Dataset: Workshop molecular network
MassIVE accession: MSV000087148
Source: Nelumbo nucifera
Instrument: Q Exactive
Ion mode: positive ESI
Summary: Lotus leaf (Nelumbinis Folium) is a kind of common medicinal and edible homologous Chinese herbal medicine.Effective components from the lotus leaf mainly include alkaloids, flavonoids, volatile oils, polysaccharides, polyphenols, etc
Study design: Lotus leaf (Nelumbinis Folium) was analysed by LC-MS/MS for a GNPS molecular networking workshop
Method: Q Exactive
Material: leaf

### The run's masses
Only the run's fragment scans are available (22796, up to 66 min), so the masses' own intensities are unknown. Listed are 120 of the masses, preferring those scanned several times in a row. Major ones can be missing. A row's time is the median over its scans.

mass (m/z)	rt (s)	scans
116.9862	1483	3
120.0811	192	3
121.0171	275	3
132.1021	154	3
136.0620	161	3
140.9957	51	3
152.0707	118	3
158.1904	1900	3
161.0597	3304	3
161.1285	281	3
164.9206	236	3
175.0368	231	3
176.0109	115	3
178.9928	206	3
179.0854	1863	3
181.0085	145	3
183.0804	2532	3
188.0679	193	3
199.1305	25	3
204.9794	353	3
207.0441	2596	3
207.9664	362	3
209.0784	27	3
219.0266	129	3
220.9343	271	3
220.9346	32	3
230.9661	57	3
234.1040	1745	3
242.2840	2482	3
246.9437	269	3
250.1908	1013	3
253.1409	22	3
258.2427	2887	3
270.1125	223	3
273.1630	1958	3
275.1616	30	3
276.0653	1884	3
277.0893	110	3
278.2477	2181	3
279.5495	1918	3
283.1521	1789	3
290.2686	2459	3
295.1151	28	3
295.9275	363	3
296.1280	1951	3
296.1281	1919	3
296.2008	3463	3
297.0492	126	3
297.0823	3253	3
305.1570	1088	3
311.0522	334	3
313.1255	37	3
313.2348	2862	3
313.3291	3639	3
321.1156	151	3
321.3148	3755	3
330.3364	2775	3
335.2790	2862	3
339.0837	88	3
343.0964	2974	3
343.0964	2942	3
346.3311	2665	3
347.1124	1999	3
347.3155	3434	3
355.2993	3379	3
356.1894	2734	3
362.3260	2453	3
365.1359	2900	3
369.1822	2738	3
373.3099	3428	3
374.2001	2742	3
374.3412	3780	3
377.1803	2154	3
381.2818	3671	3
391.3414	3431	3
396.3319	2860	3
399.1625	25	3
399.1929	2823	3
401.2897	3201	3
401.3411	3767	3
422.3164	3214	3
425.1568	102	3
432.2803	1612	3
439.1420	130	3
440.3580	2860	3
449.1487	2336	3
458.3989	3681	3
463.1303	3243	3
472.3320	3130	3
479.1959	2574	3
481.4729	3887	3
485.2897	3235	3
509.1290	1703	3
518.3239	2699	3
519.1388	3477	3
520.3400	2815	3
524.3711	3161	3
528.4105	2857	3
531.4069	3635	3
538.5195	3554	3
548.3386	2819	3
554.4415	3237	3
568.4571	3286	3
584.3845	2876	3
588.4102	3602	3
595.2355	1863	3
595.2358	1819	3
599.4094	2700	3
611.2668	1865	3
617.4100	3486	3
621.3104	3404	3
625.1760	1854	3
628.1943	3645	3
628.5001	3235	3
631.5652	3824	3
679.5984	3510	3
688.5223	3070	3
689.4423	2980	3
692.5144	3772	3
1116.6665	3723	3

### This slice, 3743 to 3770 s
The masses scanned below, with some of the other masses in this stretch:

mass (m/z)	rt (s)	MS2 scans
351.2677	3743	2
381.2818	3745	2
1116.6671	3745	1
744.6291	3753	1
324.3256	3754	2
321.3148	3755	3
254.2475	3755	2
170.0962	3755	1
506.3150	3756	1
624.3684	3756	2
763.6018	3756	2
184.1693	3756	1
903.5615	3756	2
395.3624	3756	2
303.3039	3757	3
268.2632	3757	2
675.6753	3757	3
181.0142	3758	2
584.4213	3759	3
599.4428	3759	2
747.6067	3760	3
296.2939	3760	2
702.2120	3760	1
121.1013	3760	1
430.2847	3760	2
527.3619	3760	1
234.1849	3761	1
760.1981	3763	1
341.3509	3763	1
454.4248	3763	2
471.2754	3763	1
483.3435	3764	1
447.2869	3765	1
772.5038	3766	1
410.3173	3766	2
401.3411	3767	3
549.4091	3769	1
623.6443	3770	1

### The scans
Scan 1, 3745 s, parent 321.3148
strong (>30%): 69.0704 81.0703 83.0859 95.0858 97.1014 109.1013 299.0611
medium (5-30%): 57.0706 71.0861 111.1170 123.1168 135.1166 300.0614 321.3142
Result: Low-mass fragments fit 135.1166 C10H15+, 123.1168 C9H15+, 111.1170 C8H15+, 109.1013 C8H13+, 97.1014 C7H13+, 95.0858 C7H11+, 83.0859 C6H11+, 81.0703 C6H9+, 71.0861 C5H11+, 69.0704 C5H9+.

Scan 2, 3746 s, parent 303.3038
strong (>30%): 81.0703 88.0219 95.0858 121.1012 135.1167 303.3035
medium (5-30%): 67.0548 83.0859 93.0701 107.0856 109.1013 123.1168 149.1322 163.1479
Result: Composition C22H39+; not identified further. Confidence 0.98.
Fragment ions:
m/z 67.0548 C5H7+
m/z 81.0703 C6H9+
m/z 83.0859 C6H11+
m/z 93.0701 C7H9+
m/z 95.0858 C7H11+
m/z 107.0856 C8H11+
m/z 109.1013 C8H13+
m/z 121.1012 C9H13+
m/z 123.1168 C9H15+
m/z 135.1167 C10H15+
m/z 149.1322 C11H17+
m/z 163.1479 C12H19+
m/z 303.3035 precursor
Chance of each structure for C22H40O [M+H-H2O]+:
2-ethyl-3-[(2Z,5Z)-octadeca-2,5-dienyl]oxirane, CCCCCCCCCCCCC=CCC=CCC1OC1CC 0.05
CCC=CCC=CCC=CC(O)CCCCCCCCCCC (in silico) 0.03
2-dodecyl-3-[(2Z,5Z)-octa-2,5-dienyl]oxirane, CCC=CCC=CCC1OC1CCCCCCCCCCCC 0.03
not listed 0.89

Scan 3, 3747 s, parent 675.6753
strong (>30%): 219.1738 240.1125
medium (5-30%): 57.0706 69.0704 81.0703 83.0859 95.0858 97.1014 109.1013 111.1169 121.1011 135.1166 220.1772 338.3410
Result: Tentatively the lipid FA 22:1 amide (C22H43NO, [2M+H]+). This ion alone may not settle the call. Confidence 0.75.
Fragment ions:
m/z 57.0706 C4H9+
m/z 69.0704 C5H9+
m/z 81.0703 C6H9+
m/z 83.0859 C6H11+
m/z 95.0858 C7H11+
m/z 97.1014 C7H13+
m/z 109.1013 C8H13+
m/z 111.1169 C8H15+
m/z 121.1011 C9H13+
m/z 135.1166 C10H15+
m/z 219.1738 C15H23O+

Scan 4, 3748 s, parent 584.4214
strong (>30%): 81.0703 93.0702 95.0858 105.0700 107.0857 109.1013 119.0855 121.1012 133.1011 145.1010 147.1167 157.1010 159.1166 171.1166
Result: Low-mass fragments fit 171.1166 C13H15+, 159.1166 C12H15+, 157.1010 C12H13+, 147.1167 C11H15+, 145.1010 C11H13+, 133.1011 C10H13+, 121.1012 C9H13+, 119.0855 C9H11+, 109.1013 C8H13+, 107.0857 C8H11+, 105.0700 C8H9+, 95.0858 C7H11+, 93.0702 C7H9+, 81.0703 C6H9+.

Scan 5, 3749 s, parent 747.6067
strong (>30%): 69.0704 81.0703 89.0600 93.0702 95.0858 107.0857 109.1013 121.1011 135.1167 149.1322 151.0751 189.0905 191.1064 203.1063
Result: Low-mass fragments fit 149.1322 C11H17+, 135.1167 C10H15+, 121.1011 C9H13+, 109.1013 C8H13+, 107.0857 C8H11+, 95.0858 C7H11+, 93.0702 C7H9+, 89.0600 C4H9O2+, 81.0703 C6H9+, 69.0704 C5H9+. Often a marker: 89.0600 (polyethylene glycol unit); isomers are possible. Formula candidates: C41H83N2O9+, score 0.10.

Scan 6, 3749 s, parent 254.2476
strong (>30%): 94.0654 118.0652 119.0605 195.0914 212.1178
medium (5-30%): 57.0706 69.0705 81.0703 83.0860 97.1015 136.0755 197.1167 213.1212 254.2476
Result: Tentative composition C16H32NO+. The call may need more than this one scan. Some main peaks are unassigned, so the spectrum may be mixed.

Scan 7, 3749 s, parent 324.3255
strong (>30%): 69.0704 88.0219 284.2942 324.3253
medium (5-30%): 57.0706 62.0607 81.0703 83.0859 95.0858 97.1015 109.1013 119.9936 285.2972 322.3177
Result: Tentative composition C21H42NO+. Confidence 0.77.
Fragment ions:
m/z 57.0706 C4H9+
m/z 62.0607 C2H8NO+
m/z 69.0704 C5H9+
m/z 81.0703 C6H9+
m/z 83.0859 C6H11+
m/z 95.0858 C7H11+
m/z 97.1015 C7H13+
m/z 109.1013 C8H13+
m/z 284.2942 C18H38NO+ (C3H4 lost)
m/z 324.3253 precursor

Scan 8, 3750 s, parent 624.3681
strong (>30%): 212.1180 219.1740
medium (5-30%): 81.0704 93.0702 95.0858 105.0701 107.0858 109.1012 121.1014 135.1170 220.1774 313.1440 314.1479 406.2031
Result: Low-mass fragments fit 135.1170 C10H15+, 121.1014 C9H13+, 109.1012 C8H13+, 107.0858 C8H11+, 105.0701 C8H9+, 95.0858 C7H11+, 93.0702 C7H9+, 81.0704 C6H9+.

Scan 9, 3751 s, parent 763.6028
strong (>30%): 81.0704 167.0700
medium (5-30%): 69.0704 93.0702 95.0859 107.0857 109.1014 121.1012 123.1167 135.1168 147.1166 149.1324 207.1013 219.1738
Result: Low-mass fragments fit 149.1324 C11H17+, 147.1166 C11H15+, 135.1168 C10H15+, 123.1167 C9H15+, 121.1012 C9H13+, 109.1014 C8H13+, 107.0857 C8H11+, 95.0859 C7H11+, 93.0702 C7H9+, 81.0704 C6H9+, 69.0704 C5H9+.

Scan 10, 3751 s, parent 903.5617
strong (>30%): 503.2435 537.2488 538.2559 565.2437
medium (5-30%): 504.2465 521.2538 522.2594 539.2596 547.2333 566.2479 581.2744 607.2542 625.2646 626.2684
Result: Tentatively C=Cc1c(C)c2cc3nc(c4c5nc(cc6[nH]c(cc1[nH]2)c(C)c6CC)C(C)=C5C(=O)OC4(O)C(=O)OC)C(CCC(=O)OCC=C(C)CCCC(C)CCCC(C)CCCC(C)C)C3C or a related isomer (C55H74N4O7, [M+H]+). Confidence 0.60. Class: Tetrapyrroles and derivatives.
Fragment ions:
m/z 537.2488 C32H33N4O4+
m/z 538.2559 C29H36N3O7+
m/z 547.2333 C33H31N4O4+
m/z 565.2437 C33H33N4O5+
m/z 607.2542 C35H35N4O6+
m/z 625.2646 C35H37N4O7+

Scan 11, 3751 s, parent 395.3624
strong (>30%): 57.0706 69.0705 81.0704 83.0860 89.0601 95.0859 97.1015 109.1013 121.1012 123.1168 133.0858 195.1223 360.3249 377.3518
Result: Tentative composition C24H47N2O2+. Confidence 0.65.
Fragment ions:
m/z 57.0706 C4H9+
m/z 69.0705 C5H9+
m/z 81.0704 C6H9+
m/z 83.0860 C6H11+
m/z 95.0859 C7H11+
m/z 97.1015 C7H13+
m/z 109.1013 C8H13+
m/z 121.1012 C9H13+
m/z 123.1168 C9H15+

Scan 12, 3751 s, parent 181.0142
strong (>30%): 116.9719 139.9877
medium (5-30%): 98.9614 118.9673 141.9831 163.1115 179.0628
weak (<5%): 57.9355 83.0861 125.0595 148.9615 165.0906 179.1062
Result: Reads as inorganic or metal-containing ion. Confidence 0.80.

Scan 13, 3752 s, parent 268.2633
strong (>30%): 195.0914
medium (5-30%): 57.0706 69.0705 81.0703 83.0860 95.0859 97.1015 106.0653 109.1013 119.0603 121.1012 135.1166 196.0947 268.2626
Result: Composition C17H34NO+; not identified further.

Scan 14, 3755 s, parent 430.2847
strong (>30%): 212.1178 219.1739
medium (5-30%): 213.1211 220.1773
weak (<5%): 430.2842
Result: Tentative composition C28H36N3O+. Confidence 0.63.
Fragment ions:
m/z 212.1178 C13H14N3+
m/z 219.1739 C15H23O+
m/z 430.2842 precursor
Chance of each structure for C28H35N3O [M+H]+:
CC(C)(C)c1cc(CNC(=Nc2ccccc2)Nc2ccccc2)cc(C(C)(C)C)c1O (in silico) 0.13
not listed 0.87

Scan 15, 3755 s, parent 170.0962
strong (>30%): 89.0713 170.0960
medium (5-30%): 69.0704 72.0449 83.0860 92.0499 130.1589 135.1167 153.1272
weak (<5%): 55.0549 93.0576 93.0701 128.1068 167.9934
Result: Composition C12H12N+; not identified further.

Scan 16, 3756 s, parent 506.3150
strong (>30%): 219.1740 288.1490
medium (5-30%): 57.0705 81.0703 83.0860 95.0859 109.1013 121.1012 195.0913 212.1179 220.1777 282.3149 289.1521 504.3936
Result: Low-mass fragments fit 121.1012 C9H13+, 109.1013 C8H13+, 95.0859 C7H11+, 83.0860 C6H11+, 81.0703 C6H9+.

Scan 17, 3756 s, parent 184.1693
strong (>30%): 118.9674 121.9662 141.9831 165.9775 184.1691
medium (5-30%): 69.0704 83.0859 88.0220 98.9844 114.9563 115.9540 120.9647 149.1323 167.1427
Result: Tentative composition C11H22NO+. Some main peaks are unassigned, so the spectrum may be mixed.

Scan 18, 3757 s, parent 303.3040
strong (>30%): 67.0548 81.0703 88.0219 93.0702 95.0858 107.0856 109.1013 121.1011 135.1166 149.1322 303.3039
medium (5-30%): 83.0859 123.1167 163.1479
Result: Composition C22H39+; not identified further. May be an in-source fragment. Confidence 0.98.
Fragment ions:
m/z 67.0548 C5H7+
m/z 81.0703 C6H9+
m/z 83.0859 C6H11+
m/z 93.0702 C7H9+
m/z 95.0858 C7H11+
m/z 107.0856 C8H11+
m/z 109.1013 C8H13+
m/z 121.1011 C9H13+
m/z 123.1167 C9H15+
m/z 135.1166 C10H15+
m/z 149.1322 C11H17+
m/z 163.1479 C12H19+
m/z 303.3039 precursor

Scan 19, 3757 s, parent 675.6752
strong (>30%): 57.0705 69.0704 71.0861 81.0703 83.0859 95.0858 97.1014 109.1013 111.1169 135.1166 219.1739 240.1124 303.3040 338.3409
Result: Composition C44H87N2O2+; not identified further. Confidence 0.98.
Fragment ions:
m/z 57.0705 C4H9+
m/z 69.0704 C5H9+
m/z 71.0861 C5H11+
m/z 81.0703 C6H9+
m/z 83.0859 C6H11+
m/z 95.0858 C7H11+
m/z 97.1014 C7H13+
m/z 109.1013 C8H13+
m/z 111.1169 C8H15+
m/z 135.1166 C10H15+
m/z 219.1739 C15H23O+
m/z 303.3040 C22H39+

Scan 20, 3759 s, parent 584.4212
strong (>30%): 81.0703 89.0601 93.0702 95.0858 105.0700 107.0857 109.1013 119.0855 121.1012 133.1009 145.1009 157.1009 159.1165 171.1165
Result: Low-mass fragments fit 171.1165 C13H15+, 159.1165 C12H15+, 157.1009 C12H13+, 145.1009 C11H13+, 133.1009 C10H13+, 121.1012 C9H13+, 119.0855 C9H11+, 109.1013 C8H13+, 107.0857 C8H11+, 105.0700 C8H9+, 95.0858 C7H11+, 93.0702 C7H9+, 89.0601 C4H9O2+, 81.0703 C6H9+. Often a marker: 89.0601 (polyethylene glycol unit); isomers are possible.

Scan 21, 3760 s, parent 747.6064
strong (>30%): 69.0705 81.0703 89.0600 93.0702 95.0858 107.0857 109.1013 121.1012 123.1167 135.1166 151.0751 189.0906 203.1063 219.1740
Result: Low-mass fragments fit 135.1166 C10H15+, 123.1167 C9H15+, 121.1012 C9H13+, 109.1013 C8H13+, 107.0857 C8H11+, 95.0858 C7H11+, 93.0702 C7H9+, 89.0600 C4H9O2+, 81.0703 C6H9+, 69.0705 C5H9+. Often a marker: 89.0600 (polyethylene glycol unit); isomers are possible.

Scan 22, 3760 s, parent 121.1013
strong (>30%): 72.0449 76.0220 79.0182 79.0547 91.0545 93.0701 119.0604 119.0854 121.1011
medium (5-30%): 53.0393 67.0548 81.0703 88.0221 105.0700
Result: Composition C9H13+; not identified further.

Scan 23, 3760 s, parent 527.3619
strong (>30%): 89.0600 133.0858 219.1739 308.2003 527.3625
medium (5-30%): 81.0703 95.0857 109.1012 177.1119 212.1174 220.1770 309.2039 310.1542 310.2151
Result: Low-mass fragments fit 133.0858 C6H13O3+, 109.1012 C8H13+, 95.0857 C7H11+, 89.0600 C4H9O2+, 81.0703 C6H9+. Often a marker: 133.0858 (polyethylene glycol unit), 89.0600 (polyethylene glycol unit); isomers are possible.

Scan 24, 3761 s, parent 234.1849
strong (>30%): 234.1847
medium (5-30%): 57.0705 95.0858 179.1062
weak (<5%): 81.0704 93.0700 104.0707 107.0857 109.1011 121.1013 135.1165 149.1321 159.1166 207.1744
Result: Tentative composition C15H24NO+. May be an in-source fragment. Confidence 0.68.
Fragment ions:
m/z 57.0705 C4H9+
m/z 81.0704 C6H9+
m/z 93.0700 C7H9+
m/z 95.0858 C7H11+
m/z 107.0857 C8H11+
m/z 109.1011 C8H13+
m/z 121.1013 C9H13+
m/z 135.1165 C10H15+ (C5H9NO lost)
m/z 149.1321 C11H17+ (C4H7NO lost)
m/z 159.1166 C12H15+ (C3H9NO lost)
m/z 207.1744 C14H23O+ (HCN lost)
m/z 234.1847 precursor

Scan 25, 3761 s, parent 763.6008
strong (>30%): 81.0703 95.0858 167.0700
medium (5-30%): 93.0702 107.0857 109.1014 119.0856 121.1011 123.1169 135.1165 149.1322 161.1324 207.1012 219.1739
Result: Low-mass fragments fit 161.1324 C12H17+, 149.1322 C11H17+, 135.1165 C10H15+, 123.1169 C9H15+, 121.1011 C9H13+, 119.0856 C9H11+, 109.1014 C8H13+, 107.0857 C8H11+, 95.0858 C7H11+, 93.0702 C7H9+, 81.0703 C6H9+.

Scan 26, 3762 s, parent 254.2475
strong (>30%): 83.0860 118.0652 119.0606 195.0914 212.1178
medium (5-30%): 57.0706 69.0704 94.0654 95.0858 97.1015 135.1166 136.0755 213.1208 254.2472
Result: Low-mass fragments fit 97.1015 C7H13+, 95.0858 C7H11+, 83.0860 C6H11+, 69.0704 C5H9+.

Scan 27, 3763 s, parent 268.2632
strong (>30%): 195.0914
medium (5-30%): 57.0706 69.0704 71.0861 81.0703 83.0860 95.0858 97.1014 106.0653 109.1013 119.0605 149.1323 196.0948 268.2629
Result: Composition C17H34NO+; not identified further.

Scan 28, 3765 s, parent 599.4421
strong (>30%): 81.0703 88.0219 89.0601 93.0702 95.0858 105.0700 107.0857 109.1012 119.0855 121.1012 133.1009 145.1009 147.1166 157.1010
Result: Low-mass fragments fit 157.1010 C12H13+, 147.1166 C11H15+, 145.1009 C11H13+, 133.1009 C10H13+, 121.1012 C9H13+, 119.0855 C9H11+, 109.1012 C8H13+, 107.0857 C8H11+, 105.0700 C8H9+, 95.0858 C7H11+, 93.0702 C7H9+, 89.0601 C4H9O2+, 81.0703 C6H9+. Often a marker: 89.0601 (polyethylene glycol unit); isomers are possible.

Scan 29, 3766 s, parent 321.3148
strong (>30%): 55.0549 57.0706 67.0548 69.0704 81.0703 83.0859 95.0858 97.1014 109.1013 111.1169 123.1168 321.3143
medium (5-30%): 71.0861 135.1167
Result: This mass peaks at the same time as that of scan 3, and together they fit one molecule, C22H43NO, as [2M+H]+ there and [M+H-NH3]+ here. The ion is then C22H41O+.
Fragment ions:
m/z 55.0549 C4H7+
m/z 57.0706 C4H9+
m/z 67.0548 C5H7+
m/z 69.0704 C5H9+
m/z 71.0861 C5H11+
m/z 81.0703 C6H9+
m/z 83.0859 C6H11+
m/z 95.0858 C7H11+
m/z 97.1014 C7H13+
m/z 109.1013 C8H13+
m/z 111.1169 C8H15+
m/z 123.1168 C9H15+
m/z 135.1167 C10H15+
m/z 321.3143 precursor

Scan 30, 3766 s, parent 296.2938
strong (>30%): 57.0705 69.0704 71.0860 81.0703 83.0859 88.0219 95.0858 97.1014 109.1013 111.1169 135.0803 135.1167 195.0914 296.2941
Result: Low-mass fragments fit 111.1169 C8H15+, 109.1013 C8H13+, 97.1014 C7H13+, 95.0858 C7H11+, 83.0859 C6H11+, 81.0703 C6H9+, 71.0860 C5H11+, 69.0704 C5H9+.

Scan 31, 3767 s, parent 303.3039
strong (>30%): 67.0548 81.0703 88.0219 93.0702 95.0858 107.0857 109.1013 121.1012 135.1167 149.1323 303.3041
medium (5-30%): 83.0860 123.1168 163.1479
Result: Composition C22H39+; not identified further. Confidence 0.98.
Fragment ions:
m/z 67.0548 C5H7+
m/z 81.0703 C6H9+
m/z 83.0860 C6H11+
m/z 93.0702 C7H9+
m/z 95.0858 C7H11+
m/z 107.0857 C8H11+
m/z 109.1013 C8H13+
m/z 121.1012 C9H13+
m/z 123.1168 C9H15+
m/z 135.1167 C10H15+
m/z 149.1323 C11H17+
m/z 163.1479 C12H19+
m/z 303.3041 precursor
Chance of each structure for C22H40O [M+H-H2O]+:
2-ethyl-3-[(2Z,5Z)-octadeca-2,5-dienyl]oxirane, CCCCCCCCCCCCC=CCC=CCC1OC1CC 0.05
CCC=CCC=CCC=CC(O)CCCCCCCCCCC (in silico) 0.03
2-dodecyl-3-[(2Z,5Z)-octa-2,5-dienyl]oxirane, CCC=CCC=CCC1OC1CCCCCCCCCCCC 0.03
not listed 0.89

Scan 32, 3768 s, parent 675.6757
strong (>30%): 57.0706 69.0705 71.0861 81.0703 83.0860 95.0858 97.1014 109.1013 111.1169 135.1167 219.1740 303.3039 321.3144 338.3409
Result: Composition C44H87N2O2+; not identified further. Confidence 1.00.
Fragment ions:
m/z 57.0706 C4H9+
m/z 69.0705 C5H9+
m/z 71.0861 C5H11+
m/z 81.0703 C6H9+
m/z 83.0860 C6H11+
m/z 95.0858 C7H11+
m/z 97.1014 C7H13+
m/z 109.1013 C8H13+
m/z 111.1169 C8H15+
m/z 135.1167 C10H15+
m/z 219.1740 C15H23O+

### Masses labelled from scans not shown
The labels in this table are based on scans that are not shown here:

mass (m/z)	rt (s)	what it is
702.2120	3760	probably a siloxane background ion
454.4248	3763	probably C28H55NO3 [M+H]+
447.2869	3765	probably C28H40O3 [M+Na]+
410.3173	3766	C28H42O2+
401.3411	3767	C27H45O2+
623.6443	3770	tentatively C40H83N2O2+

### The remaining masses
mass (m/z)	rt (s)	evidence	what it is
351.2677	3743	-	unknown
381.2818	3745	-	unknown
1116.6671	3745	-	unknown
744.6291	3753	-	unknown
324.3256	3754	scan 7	tentatively C21H42NO+
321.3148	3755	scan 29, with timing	probably [M+H-NH3]+ of the molecule that gives 675.6753 (tentatively FA 22:1 amide), usually a lab contaminant
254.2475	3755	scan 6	tentatively C16H32NO+ (the spectrum may be mixed)
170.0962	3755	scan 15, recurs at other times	probably C12H12N+ (perhaps background, or a peak's tail)
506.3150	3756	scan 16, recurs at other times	unknown (perhaps background, or a peak's tail)
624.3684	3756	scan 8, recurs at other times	unknown (perhaps background, or a peak's tail)
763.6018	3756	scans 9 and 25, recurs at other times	unknown (perhaps background, or a peak's tail)
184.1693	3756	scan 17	tentatively C11H22NO+ (the spectrum may be mixed)
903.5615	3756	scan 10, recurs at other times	tentatively C=Cc1c(C)c2cc3nc(c4c5nc(cc6[nH]c(cc1[nH]2)c(C)c6CC)C(C)=C5C(=O)OC4(O)C(=O)OC)C(CCC(=O)OCC=C(C)CCCC(C)CCCC(C)CCCC(C)C)C3C or an isomer, C55H74N4O7 [M+H]+ (perhaps background, or a peak's tail)
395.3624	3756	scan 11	tentatively C24H47N2O2+
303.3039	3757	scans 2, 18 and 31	C22H39+
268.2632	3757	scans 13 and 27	probably C17H34NO+
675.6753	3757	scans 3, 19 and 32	tentatively FA 22:1 amide, C22H43NO [2M+H]+, usually a lab contaminant
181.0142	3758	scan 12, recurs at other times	probably an inorganic or metal-containing ion (perhaps background, or a peak's tail)
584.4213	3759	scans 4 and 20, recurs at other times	unknown (perhaps background, or a peak's tail)
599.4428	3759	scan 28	unknown
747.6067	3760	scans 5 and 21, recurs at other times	unknown (perhaps background, or a peak's tail)
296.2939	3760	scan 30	unknown
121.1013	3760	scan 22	probably C9H13+
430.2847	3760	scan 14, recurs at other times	tentatively C28H36N3O+ (perhaps background, or a peak's tail)
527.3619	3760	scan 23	unknown
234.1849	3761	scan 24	tentatively C15H24NO+
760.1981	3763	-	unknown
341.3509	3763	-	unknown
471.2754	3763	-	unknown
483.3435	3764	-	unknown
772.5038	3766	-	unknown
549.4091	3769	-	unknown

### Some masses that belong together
- At 3757 s, 2 masses probably come from one molecule, tentatively FA 22:1 amide (C22H43NO), usually a lab contaminant: 675.6753 [2M+H]+ and 321.3148 [M+H-NH3]+.